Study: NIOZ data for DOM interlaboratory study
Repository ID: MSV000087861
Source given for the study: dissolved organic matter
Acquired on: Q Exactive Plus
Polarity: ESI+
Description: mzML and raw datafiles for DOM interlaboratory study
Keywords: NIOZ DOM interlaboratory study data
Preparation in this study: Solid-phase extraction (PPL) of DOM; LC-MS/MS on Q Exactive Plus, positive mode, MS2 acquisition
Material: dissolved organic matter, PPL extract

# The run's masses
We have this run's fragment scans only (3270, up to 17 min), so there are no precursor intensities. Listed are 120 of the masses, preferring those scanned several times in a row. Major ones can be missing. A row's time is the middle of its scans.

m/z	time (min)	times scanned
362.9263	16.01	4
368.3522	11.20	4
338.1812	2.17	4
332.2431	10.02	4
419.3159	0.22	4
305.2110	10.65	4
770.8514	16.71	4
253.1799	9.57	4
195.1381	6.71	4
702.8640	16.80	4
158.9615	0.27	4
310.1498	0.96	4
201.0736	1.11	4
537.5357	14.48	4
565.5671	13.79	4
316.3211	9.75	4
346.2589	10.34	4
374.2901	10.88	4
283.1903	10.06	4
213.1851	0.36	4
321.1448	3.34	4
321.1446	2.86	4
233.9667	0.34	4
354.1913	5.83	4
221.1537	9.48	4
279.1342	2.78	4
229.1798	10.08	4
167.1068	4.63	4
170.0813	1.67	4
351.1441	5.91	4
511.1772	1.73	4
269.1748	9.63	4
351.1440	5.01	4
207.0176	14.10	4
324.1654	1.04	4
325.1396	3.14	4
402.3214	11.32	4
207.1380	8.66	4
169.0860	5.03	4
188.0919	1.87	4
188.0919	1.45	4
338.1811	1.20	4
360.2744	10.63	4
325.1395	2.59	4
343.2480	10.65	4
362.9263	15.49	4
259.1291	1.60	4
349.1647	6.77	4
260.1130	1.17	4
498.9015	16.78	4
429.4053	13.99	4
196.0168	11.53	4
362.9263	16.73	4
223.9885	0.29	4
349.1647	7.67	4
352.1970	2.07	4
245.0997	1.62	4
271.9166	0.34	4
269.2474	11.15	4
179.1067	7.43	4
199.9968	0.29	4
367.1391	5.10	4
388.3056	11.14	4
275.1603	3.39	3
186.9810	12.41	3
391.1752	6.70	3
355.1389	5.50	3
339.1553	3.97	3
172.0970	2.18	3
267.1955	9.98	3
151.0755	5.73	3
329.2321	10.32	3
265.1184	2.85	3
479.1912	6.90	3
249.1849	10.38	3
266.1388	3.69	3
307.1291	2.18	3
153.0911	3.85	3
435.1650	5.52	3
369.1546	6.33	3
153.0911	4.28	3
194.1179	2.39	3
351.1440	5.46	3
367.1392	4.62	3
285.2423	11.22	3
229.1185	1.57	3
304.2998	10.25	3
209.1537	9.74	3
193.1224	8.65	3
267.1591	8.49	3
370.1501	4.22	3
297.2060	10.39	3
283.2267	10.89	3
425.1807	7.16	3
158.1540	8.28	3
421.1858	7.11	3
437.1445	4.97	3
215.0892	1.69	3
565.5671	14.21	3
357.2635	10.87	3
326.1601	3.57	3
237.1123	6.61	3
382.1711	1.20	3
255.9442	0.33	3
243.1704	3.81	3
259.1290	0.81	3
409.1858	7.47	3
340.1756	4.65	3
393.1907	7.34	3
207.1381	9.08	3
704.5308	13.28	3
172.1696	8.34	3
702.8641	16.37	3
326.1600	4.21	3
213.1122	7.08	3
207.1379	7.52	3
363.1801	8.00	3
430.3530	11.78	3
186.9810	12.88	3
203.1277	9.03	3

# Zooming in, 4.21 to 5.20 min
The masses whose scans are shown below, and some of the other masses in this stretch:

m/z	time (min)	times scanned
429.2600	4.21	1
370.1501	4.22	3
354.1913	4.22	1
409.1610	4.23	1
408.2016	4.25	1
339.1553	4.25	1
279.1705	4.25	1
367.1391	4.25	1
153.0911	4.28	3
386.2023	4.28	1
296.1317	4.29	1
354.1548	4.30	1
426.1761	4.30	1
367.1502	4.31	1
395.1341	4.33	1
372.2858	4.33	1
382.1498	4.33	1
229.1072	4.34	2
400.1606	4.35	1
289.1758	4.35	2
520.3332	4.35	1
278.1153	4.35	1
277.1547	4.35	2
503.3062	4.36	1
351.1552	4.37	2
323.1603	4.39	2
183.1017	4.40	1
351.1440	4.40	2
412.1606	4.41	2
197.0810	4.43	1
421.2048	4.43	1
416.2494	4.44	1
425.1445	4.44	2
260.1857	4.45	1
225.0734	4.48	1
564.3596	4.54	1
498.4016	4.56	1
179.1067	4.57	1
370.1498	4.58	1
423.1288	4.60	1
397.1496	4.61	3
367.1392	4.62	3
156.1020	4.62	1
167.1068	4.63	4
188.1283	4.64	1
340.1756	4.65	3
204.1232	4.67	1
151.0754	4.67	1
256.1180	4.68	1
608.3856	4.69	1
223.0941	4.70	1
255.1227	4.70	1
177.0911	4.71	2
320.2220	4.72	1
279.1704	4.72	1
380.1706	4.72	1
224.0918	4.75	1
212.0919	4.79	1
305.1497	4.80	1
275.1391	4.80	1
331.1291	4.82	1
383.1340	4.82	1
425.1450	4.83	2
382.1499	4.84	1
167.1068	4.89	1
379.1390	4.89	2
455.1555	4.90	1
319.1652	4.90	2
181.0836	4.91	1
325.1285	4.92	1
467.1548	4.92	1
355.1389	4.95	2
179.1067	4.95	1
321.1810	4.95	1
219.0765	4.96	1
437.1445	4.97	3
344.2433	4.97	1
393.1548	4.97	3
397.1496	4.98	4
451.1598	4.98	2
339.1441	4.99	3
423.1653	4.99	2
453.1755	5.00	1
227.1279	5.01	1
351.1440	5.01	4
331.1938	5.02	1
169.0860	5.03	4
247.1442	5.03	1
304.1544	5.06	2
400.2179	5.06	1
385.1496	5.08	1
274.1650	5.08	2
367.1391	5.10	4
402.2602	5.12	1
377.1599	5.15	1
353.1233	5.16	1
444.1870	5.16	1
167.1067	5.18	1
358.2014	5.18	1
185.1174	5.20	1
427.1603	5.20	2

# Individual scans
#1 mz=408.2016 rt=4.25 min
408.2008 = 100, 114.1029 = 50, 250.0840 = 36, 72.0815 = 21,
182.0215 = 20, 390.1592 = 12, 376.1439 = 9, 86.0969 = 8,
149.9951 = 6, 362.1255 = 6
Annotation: Low-mass fragments fit 114.1029 C5H12N3+, 86.0969 C5H12N+, 72.0815 C4H10N+. Often a marker: 86.0969 (leucine or isoleucine immonium); isomers are possible. No confident formula. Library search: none.

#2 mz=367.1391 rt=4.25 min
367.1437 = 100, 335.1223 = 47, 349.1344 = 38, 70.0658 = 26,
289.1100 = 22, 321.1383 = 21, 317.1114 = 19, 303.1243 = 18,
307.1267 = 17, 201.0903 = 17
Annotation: Losses from the precursor: CH2O2 + H2O to 303.1243. No confident formula. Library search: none.

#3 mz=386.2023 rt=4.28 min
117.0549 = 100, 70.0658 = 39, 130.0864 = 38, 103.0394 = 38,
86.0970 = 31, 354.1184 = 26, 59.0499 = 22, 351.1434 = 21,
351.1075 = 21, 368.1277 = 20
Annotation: Low-mass fragments fit 130.0864 C6H12NO2+, 117.0549 C5H9O3+, 103.0394 C4H7O3+, 86.0970 C5H12N+. Often a marker: 86.0970 (leucine or isoleucine immonium); isomers are possible. No confident formula. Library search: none.

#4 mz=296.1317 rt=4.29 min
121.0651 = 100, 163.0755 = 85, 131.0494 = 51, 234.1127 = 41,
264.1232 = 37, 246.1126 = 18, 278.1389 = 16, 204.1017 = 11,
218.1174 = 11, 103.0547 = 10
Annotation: Ranked ion formulas (unconfirmed): C15H22NO3S+, score 0.80. If right, neutral C15H21NO3S, [M+H]+. If C15H22NO3S+: assigned ions: 246.1126 C14H16NO3+, 234.1127 C13H16NO3+, 218.1174 C13H16NO2+, 204.1017 C12H14NO2+, 163.0755 C10H11O2+, 131.0494 C9H7O+, 121.0651 C8H9O+, 103.0547 C8H7+. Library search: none.

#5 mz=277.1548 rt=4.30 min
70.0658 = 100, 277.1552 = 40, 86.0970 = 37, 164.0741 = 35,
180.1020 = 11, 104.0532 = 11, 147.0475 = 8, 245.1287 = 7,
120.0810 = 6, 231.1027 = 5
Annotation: Tentatively COC(=O)C(Cc1ccccc1)NC(=O)C1CCCN1 or a related isomer (C15H20N2O3, [M+H]+). Confidence 0.51. Class: Carboxylic acids and derivatives.
Candidates for C15H20N2O3 [M+H]+, with the chance of each:
- COC(=O)C(Cc1ccccc1)NC(=O)C1CCCN1: 37%
- not listed: 63%
Assigned peaks:
- 70.0658 C4H8N+
- 86.0970 C5H12N+
- 120.0810 C8H10N+
- 180.1020 C10H14NO2+
- 231.1027 C14H15O3+
- 245.1287 C14H17N2O2+
- 277.1552 precursor

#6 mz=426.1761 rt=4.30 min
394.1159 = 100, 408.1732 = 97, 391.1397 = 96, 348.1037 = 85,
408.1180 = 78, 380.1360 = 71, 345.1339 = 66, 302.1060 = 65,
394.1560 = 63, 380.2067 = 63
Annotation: Tentative composition C20H28NO9+.

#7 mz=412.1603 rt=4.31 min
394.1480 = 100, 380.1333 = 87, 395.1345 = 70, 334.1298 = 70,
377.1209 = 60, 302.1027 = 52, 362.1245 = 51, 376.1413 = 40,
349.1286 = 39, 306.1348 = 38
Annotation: The ion is C19H26NO9+. Confidence 0.98.
Assigned peaks:
- 302.1027 C16H16NO5+
- 306.1348 C16H20NO5+
- 334.1298 C17H20NO6+
- 349.1286 C18H21O7+
- 362.1245 C18H20NO7+
- 376.1413 C19H22NO7+
- 395.1345 C19H23O9+

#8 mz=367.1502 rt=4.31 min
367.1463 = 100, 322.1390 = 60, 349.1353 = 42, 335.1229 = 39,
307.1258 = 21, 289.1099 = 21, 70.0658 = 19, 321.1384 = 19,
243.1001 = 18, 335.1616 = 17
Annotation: No confident formula. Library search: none.

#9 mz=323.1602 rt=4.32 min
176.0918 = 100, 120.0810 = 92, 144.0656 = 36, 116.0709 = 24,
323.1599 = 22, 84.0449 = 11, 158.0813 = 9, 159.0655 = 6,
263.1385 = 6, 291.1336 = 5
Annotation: [M+H]+ of C16H22N2O5; probably COC(=O)CCC(NC(=O)C(N)Cc1ccccc1)C(=O)OC or a near isomer. Confidence 0.73.
Assigned peaks:
- 84.0449 C4H6NO+
- 116.0709 C5H10NO2+
- 120.0810 C8H10N+
- 144.0656 C6H10NO3+
- 158.0813 C7H12NO3+
- 159.0655 C7H11O4+
- 176.0918 C7H14NO4+
- 323.1599 precursor

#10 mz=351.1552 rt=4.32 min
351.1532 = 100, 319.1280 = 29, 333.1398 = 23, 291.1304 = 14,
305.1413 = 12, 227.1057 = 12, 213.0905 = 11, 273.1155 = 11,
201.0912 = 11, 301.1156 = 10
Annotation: No confident formula. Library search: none.

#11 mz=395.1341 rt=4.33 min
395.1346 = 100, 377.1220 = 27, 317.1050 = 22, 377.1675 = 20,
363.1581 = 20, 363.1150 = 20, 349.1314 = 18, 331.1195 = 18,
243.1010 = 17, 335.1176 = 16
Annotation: Tentative composition C19H23O9+.

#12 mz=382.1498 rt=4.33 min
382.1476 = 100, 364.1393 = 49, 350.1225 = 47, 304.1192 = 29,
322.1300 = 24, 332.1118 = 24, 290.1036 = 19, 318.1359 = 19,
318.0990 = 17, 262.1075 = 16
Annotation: Losses from the precursor: H2O to 364.1393, C2H4O2 to 322.1300. No confident formula. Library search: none.

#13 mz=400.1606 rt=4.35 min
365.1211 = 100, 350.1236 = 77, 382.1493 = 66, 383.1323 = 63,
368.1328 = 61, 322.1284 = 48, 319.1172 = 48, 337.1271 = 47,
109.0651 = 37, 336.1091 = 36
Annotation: The ion is C18H26NO9+.

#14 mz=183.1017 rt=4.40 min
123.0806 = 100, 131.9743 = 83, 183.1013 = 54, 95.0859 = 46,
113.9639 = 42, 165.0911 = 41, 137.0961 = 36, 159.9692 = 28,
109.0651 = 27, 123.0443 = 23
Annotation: C10H15O3+; most likely C10H14O3 as [M+H]+. No structure assigned. Confidence 0.76.
Assigned peaks:
- 95.0859 C7H11+
- 109.0651 C7H9O+
- 123.0443 C7H7O2+
- 123.0806 C8H11O+
- 137.0961 C9H13O+
- 165.0911 C10H13O2+
- 183.1013 precursor

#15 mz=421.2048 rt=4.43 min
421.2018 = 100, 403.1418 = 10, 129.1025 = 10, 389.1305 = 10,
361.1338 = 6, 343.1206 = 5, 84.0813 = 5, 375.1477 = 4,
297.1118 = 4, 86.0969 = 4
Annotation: Low-mass fragments fit 129.1025 C6H13N2O+, 86.0969 C5H12N+, 84.0813 C5H10N+. Often a marker: 86.0969 (leucine or isoleucine immonium), 84.0813 (lysine or pipecolate immonium); isomers are possible. No confident formula. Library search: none.

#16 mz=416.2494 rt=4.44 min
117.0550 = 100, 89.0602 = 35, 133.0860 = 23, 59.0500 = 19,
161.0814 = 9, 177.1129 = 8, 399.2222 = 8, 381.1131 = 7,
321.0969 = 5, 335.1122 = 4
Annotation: Tentatively COC(=O)COCCOCCOCCOCCOCCOCCOCCO or a related isomer (C17H34O10, [M+NH4]+). Confidence 0.52. Class: Carboxylic acids and derivatives.
Candidates for C17H34O10 [M+NH4]+, with the chance of each:
- COC(=O)COCCOCCOCCOCCOCCOCCOCCO: 38%
- not listed: 62%
Assigned peaks:
- 59.0500 C3H7O+
- 89.0602 C4H9O2+
- 117.0550 C5H9O3+
- 133.0860 C6H13O3+
- 161.0814 C7H13O4+
- 177.1129 C8H17O4+

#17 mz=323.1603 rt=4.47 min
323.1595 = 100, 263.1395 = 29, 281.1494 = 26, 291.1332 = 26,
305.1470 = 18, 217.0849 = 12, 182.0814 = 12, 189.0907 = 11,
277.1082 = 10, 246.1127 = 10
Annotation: Tentative composition C16H23N2O5+.

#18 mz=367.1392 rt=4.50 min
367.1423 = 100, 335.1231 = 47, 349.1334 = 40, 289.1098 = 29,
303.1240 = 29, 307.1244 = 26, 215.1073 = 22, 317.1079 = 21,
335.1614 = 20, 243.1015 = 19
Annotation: Losses from the precursor: CH2O2 + H2O to 303.1240. No confident formula. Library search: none.

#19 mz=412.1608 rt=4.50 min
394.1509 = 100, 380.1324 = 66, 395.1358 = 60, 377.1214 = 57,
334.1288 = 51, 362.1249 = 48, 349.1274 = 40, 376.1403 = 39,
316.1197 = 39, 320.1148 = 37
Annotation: Tentative composition C19H26NO9+. Confidence 0.77.
Assigned peaks:
- 316.1197 C17H18NO5+
- 320.1148 C16H18NO6+
- 334.1288 C17H20NO6+
- 362.1249 C18H20NO7+
- 376.1403 C19H22NO7+
- 394.1509 C19H24NO8+
- 395.1358 C19H23O9+

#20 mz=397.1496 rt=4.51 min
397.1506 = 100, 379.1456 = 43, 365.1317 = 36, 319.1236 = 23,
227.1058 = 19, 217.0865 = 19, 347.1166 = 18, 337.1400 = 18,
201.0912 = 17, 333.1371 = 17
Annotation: C19H25O9+; most likely C19H24O9 as [M+H]+. No structure assigned. Confidence 0.75.
Candidates for C19H24O9 [M+H]+, with the chance of each:
- Hirsutolide, CC(=O)OCC1=C2C(=CC3(C)CCC(O)(O3)C(C)(O)CC2OC(C)=O)OC1=O: 29%
- CC(=O)OCC12C(C=C(C)C(=O)C1O)OC1C(O)C(OC(C)=O)C2(C)C12CO2: 13%
- 8-C-Glucosyl-(R)-aloesol, Cc1cc(O)c(C2OC(CO)C(O)C(O)C2O)c2oc(CC(C)O)cc(=O)c12: 4%
- Cc1cc(O)c(C2OC(O)C(O)C(O)C2CO)c2oc(CC(C)O)cc(=O)c12: 3%
- not listed: 51%
Assigned peaks:
- 201.0912 C13H13O2+
- 217.0865 C13H13O3+
- 397.1506 precursor

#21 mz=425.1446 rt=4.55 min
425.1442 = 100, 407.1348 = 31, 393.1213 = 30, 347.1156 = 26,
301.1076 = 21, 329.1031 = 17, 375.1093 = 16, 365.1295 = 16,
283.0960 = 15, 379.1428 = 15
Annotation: C20H25O10+; most likely C20H24O10 as [M+H]+. No structure assigned. Confidence 0.83.
Assigned peaks:
- 301.1076 C17H17O5+
- 329.1031 C18H17O6+
- 375.1093 C19H19O8+
- 407.1348 C20H23O9+
- 425.1442 precursor

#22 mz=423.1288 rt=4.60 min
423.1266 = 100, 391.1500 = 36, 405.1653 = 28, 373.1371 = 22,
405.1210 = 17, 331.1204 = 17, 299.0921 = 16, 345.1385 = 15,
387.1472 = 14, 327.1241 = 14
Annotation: No confident formula. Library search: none.

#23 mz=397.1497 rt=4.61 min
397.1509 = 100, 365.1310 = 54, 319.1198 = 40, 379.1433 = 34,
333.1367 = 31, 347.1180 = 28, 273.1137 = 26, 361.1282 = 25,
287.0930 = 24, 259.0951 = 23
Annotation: C19H25O9+; most likely C19H24O9 as [M+H]+. No structure assigned. Confidence 0.94.
Assigned peaks:
- 273.1137 C16H17O4+
- 287.0930 C16H15O5+
- 361.1282 C19H21O7+
- 397.1509 precursor

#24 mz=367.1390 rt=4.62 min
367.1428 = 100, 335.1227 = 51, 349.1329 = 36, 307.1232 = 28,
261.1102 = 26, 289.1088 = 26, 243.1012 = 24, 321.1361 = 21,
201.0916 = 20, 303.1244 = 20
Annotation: Losses from the precursor: CH2O2 + H2O to 303.1244. No confident formula. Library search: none.

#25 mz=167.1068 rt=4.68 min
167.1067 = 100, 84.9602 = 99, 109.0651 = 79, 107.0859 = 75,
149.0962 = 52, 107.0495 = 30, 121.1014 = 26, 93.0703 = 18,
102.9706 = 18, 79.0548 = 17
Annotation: The ion is C10H15O2+. Confidence 1.00.
Assigned peaks:
- 79.0548 C6H7+
- 93.0703 C7H9+
- 107.0495 C7H7O+
- 107.0859 C8H11+
- 109.0651 C7H9O+
- 121.1014 C9H13+
- 149.0962 C10H13O+
- 167.1067 precursor

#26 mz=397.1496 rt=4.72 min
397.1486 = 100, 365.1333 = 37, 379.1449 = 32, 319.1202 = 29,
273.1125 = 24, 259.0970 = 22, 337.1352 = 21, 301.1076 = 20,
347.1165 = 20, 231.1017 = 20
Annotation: C19H25O9+; most likely C19H24O9 as [M+H]+. No structure assigned. This scan alone may not settle the call. Confidence 0.91.
Assigned peaks:
- 231.1017 C14H15O3+
- 259.0970 C15H15O4+
- 273.1125 C16H17O4+
- 301.1076 C17H17O5+
- 397.1486 precursor

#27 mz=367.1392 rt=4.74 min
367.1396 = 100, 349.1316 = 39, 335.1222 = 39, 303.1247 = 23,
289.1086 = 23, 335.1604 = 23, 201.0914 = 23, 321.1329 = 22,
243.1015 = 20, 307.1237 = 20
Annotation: C18H23O8+; most likely C18H22O8 as [M+H]+. No structure assigned. Confidence 0.96.
Assigned peaks:
- 201.0914 C13H13O2+
- 243.1015 C15H15O3+
- 289.1086 C16H17O5+
- 367.1396 precursor

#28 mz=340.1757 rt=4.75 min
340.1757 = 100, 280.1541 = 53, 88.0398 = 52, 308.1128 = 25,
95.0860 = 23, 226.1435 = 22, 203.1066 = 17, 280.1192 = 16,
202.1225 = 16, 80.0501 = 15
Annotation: C17H26NO6+; most likely C17H25NO6 as [M+H]+. No structure assigned. Confidence 0.80. Class: Carboxylic acids and derivatives.
Assigned peaks:
- 80.0501 C5H6N+
- 88.0398 C3H6NO2+
- 95.0860 C7H11+
- 202.1225 C13H16NO+
- 203.1066 C13H15O2+
- 226.1435 C12H20NO3+
- 280.1192 C14H18NO5+
- 340.1757 precursor

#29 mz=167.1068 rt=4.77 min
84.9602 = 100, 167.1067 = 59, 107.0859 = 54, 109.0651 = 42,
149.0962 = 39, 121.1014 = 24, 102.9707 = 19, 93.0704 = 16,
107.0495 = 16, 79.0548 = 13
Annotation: The ion is C10H15O2+. Confidence 1.00.
Assigned peaks:
- 79.0548 C6H7+
- 93.0704 C7H9+
- 107.0495 C7H7O+
- 107.0859 C8H11+
- 109.0651 C7H9O+
- 121.1014 C9H13+
- 149.0962 C10H13O+
- 167.1067 precursor

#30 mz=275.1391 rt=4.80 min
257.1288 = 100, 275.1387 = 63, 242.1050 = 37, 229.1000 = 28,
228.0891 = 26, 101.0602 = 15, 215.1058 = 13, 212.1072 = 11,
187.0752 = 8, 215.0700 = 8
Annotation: C15H19N2O3+; most likely C15H18N2O3 as [M+H]+. No structure assigned. Confidence 0.86.
Assigned peaks:
- 101.0602 C5H9O2+
- 187.0752 C12H11O2+
- 212.1072 C14H14NO+
- 215.0700 C13H11O3+
- 228.0891 C13H12N2O2+•
- 242.1050 C14H14N2O2+•
- 257.1288 C15H17N2O2+
- 275.1387 precursor

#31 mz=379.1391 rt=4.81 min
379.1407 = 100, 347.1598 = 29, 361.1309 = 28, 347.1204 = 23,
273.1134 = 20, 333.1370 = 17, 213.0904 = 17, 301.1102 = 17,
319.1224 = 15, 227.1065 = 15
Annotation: Tentative composition C19H23O8+. Confidence 0.82.
Assigned peaks:
- 227.1065 C15H15O2+
- 273.1134 C16H17O4+
- 379.1407 precursor

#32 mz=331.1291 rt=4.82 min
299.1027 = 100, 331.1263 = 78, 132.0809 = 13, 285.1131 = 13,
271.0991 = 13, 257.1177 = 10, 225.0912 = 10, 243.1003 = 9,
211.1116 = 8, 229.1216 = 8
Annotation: Probably not a sample metabolite as such: calcium adduct ion, CaC11H23N4O5+. Confidence 0.52.

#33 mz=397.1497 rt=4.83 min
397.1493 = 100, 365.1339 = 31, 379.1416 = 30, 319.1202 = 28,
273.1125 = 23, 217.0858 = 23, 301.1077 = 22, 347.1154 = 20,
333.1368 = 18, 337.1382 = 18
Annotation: C19H25O9+; most likely C19H24O9 as [M+H]+. No structure assigned. Confidence 0.95.
Assigned peaks:
- 217.0858 C13H13O3+
- 273.1125 C16H17O4+
- 301.1077 C17H17O5+
- 397.1493 precursor

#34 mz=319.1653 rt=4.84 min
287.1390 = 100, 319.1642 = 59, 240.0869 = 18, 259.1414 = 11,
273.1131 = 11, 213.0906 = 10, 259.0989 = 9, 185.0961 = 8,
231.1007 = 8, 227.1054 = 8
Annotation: Losses from the precursor: CH4O to 287.1390. Ranked ion formulas (unconfirmed): C17H23N2O4+, score 0.37. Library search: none.

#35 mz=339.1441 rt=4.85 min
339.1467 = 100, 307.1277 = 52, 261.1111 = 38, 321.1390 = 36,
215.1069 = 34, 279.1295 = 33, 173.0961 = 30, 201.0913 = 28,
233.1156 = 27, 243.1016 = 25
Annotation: C17H23O7+; most likely C17H22O7 as [M+H]+. No structure assigned. Confidence 0.93.
Assigned peaks:
- 173.0961 C12H13O+
- 201.0913 C13H13O2+
- 215.1069 C14H15O2+
- 243.1016 C15H15O3+
- 339.1467 precursor

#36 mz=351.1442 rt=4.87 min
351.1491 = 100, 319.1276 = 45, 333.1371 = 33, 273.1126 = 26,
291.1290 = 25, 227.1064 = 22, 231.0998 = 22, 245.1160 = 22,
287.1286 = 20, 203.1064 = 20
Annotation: Losses from the precursor: CH2O2 + H2O to 287.1286. No confident formula. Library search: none.

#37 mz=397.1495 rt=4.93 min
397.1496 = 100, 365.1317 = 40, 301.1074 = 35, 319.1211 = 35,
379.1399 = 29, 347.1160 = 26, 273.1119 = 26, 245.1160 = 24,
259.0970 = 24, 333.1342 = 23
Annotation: C19H25O9+; most likely C19H24O9 as [M+H]+. No structure assigned. Confidence 0.96.
Assigned peaks:
- 259.0970 C15H15O4+
- 301.1074 C17H17O5+
- 333.1342 C18H21O6+
- 379.1399 C19H23O8+
- 397.1496 precursor

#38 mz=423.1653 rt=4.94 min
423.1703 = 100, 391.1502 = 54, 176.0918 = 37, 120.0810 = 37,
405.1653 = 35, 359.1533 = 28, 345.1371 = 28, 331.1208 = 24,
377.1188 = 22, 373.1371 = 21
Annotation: Low-mass fragments fit 120.0810 C8H10N+. Often a marker: 120.0810 (phenylalanine immonium); isomers are possible. No confident formula. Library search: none.

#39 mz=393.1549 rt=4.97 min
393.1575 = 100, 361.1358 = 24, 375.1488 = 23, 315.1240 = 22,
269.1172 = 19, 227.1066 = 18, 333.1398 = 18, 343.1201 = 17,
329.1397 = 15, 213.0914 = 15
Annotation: C20H25O8+; most likely C20H24O8 as [M+H]+. No structure assigned. Confidence 0.85.
Assigned peaks:
- 213.0914 C14H13O2+
- 227.1066 C15H15O2+
- 269.1172 C17H17O3+
- 315.1240 C18H19O5+
- 329.1397 C19H21O5+
- 393.1575 precursor

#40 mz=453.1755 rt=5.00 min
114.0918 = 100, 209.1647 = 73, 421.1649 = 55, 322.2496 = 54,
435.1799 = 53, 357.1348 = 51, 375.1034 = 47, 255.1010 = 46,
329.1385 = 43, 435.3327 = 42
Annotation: Tentative composition C22H29O10+. This scan alone may not settle the call.

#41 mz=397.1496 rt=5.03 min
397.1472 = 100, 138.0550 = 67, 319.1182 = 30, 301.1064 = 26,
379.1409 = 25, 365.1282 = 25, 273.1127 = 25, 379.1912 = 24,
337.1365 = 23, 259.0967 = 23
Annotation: Losses from the precursor: H2O to 379.1409. Low-mass fragments fit 138.0550 C7H8NO2+. No confident formula. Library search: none.

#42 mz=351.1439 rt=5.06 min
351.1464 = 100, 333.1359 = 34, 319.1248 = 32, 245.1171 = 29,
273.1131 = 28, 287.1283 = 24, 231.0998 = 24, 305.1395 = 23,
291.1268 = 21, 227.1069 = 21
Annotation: C18H23O7+; most likely C18H22O7 as [M+H]+. No structure assigned. Confidence 0.91.
Assigned peaks:
- 227.1069 C15H15O2+
- 245.1171 C15H17O3+
- 273.1131 C16H17O4+
- 287.1283 C17H19O4+
- 305.1395 C17H21O5+
- 351.1464 precursor

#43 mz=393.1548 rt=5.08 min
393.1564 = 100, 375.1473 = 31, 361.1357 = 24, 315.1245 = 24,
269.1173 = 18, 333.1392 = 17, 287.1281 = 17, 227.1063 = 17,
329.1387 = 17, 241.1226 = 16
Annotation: C20H25O8+; most likely C20H24O8 as [M+H]+. No structure assigned. Confidence 0.85.
Assigned peaks:
- 227.1063 C15H15O2+
- 241.1226 C16H17O2+
- 269.1173 C17H17O3+
- 287.1281 C17H19O4+
- 315.1245 C18H19O5+
- 329.1387 C19H21O5+
- 393.1564 precursor

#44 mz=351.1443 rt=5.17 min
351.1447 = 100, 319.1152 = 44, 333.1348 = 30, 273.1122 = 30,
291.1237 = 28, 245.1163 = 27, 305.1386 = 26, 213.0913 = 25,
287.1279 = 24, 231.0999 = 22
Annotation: C18H23O7+; most likely C18H22O7 as [M+H]+. No structure assigned. Confidence 0.87.
Assigned peaks:
- 213.0913 C14H13O2+
- 273.1122 C16H17O4+
- 287.1279 C17H19O4+
- 291.1237 C16H19O5+
- 305.1386 C17H21O5+
- 333.1348 C18H21O6+
- 351.1447 precursor

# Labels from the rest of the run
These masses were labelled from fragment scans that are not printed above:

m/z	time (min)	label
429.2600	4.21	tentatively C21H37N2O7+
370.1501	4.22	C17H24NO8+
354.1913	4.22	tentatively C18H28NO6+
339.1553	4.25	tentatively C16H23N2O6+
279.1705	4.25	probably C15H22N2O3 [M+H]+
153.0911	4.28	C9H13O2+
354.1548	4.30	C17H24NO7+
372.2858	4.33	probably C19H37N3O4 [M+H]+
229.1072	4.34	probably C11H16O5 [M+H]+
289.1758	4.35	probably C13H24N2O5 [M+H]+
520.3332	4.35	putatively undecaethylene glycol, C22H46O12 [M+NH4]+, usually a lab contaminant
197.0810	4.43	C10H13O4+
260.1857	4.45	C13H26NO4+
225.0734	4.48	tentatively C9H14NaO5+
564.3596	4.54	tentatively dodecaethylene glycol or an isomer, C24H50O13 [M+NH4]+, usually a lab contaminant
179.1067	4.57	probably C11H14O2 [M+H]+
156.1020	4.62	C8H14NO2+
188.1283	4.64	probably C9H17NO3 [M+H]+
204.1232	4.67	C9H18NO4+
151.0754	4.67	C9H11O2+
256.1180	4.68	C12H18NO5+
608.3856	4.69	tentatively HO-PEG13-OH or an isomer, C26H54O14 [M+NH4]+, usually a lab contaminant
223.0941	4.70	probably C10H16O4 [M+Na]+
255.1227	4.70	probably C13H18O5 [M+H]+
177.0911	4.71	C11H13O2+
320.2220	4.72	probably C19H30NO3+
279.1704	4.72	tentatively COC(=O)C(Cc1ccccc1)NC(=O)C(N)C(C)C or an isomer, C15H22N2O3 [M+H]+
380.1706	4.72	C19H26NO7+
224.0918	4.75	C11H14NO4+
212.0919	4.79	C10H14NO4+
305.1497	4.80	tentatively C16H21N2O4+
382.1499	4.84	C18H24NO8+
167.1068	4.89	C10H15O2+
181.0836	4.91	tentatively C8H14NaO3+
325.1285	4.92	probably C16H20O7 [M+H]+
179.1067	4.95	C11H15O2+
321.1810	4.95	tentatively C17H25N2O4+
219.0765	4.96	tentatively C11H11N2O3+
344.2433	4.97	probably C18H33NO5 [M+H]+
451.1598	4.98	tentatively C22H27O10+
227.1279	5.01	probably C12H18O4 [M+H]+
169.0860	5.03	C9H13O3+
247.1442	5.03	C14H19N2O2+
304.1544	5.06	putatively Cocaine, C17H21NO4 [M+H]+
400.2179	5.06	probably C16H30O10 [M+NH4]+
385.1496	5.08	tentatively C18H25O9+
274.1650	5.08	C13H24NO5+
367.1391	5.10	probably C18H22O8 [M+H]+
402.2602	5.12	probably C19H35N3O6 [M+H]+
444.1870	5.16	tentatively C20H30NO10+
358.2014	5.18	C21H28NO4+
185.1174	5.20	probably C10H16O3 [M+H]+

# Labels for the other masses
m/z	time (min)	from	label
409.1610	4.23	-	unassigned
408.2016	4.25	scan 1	unassigned
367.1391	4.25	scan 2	unassigned
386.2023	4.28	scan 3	unassigned
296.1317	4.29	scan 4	unassigned
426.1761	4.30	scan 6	tentatively C20H28NO9+
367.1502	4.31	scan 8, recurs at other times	unassigned (perhaps background, or a peak's tail)
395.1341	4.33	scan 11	tentatively C19H23O9+
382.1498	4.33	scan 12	unassigned
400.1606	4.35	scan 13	probably C18H26NO9+
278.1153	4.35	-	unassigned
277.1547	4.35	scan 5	tentatively COC(=O)C(Cc1ccccc1)NC(=O)C1CCCN1 or an isomer, C15H20N2O3 [M+H]+
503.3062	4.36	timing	probably [M+H]+ of the molecule that gives 520.3332 (putatively undecaethylene glycol), usually a lab contaminant
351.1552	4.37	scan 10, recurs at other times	unassigned (perhaps background, or a peak's tail)
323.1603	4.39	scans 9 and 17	likely COC(=O)CCC(NC(=O)C(N)Cc1ccccc1)C(=O)OC or an isomer, C16H22N2O5 [M+H]+
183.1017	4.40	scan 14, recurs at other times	probably C10H14O3 [M+H]+ (perhaps background, or a peak's tail)
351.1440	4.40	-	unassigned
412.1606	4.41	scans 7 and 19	C19H26NO9+
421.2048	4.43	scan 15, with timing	probably [M+Na]+ of the molecule that gives 416.2494 (tentatively COC(=O)COCCOCCOCCOCCOCCOCCOCCO or an isomer), usually a lab contaminant
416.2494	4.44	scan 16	tentatively COC(=O)COCCOCCOCCOCCOCCOCCOCCO or an isomer, C17H34O10 [M+NH4]+, usually a lab contaminant
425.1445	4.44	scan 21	probably C20H24O10 [M+H]+
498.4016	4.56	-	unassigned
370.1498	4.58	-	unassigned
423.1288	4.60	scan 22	unassigned
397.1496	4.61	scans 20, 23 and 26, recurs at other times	probably C19H24O9 [M+H]+ (perhaps background, or a peak's tail)
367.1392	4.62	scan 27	probably C18H22O8 [M+H]+
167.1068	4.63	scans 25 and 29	C10H15O2+
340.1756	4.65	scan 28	probably C17H25NO6 [M+H]+
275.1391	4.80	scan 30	probably C15H18N2O3 [M+H]+
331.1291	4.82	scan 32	probably a calcium adduct ion
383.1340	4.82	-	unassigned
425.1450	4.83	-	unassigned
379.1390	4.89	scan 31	tentatively C19H23O8+
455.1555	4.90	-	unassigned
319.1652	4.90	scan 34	unassigned
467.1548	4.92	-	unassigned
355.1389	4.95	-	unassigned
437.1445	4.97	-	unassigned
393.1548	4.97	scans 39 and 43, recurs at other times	probably C20H24O8 [M+H]+ (perhaps background, or a peak's tail)
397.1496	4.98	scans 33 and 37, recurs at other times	probably C19H24O9 [M+H]+ (perhaps background, or a peak's tail)
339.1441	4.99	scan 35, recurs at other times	probably C17H22O7 [M+H]+ (perhaps background, or a peak's tail)
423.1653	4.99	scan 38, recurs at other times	unassigned (perhaps background, or a peak's tail)
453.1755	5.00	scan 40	tentatively C22H29O10+
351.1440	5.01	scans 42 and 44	probably C18H22O7 [M+H]+
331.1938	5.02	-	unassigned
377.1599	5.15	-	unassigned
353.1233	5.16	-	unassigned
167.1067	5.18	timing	probably [M+H-H2O]+ of the molecule that gives 185.1174 (C10H16O3)
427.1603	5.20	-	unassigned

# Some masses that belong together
- At 4.35 min, 2 masses probably come from one molecule, putatively undecaethylene glycol (C22H46O12), usually a lab contaminant: 520.3332 [M+NH4]+ and 503.3062 [M+H]+.
- At 4.44 min, 2 masses probably come from one molecule, tentatively COC(=O)COCCOCCOCCOCCOCCOCCOCCO or an isomer (C17H34O10), usually a lab contaminant: 416.2494 [M+NH4]+ and 421.2048 [M+Na]+.
- At 5.20 min, 2 masses probably come from one molecule, C10H16O3: 185.1174 [M+H]+ and 167.1067 [M+H-H2O]+.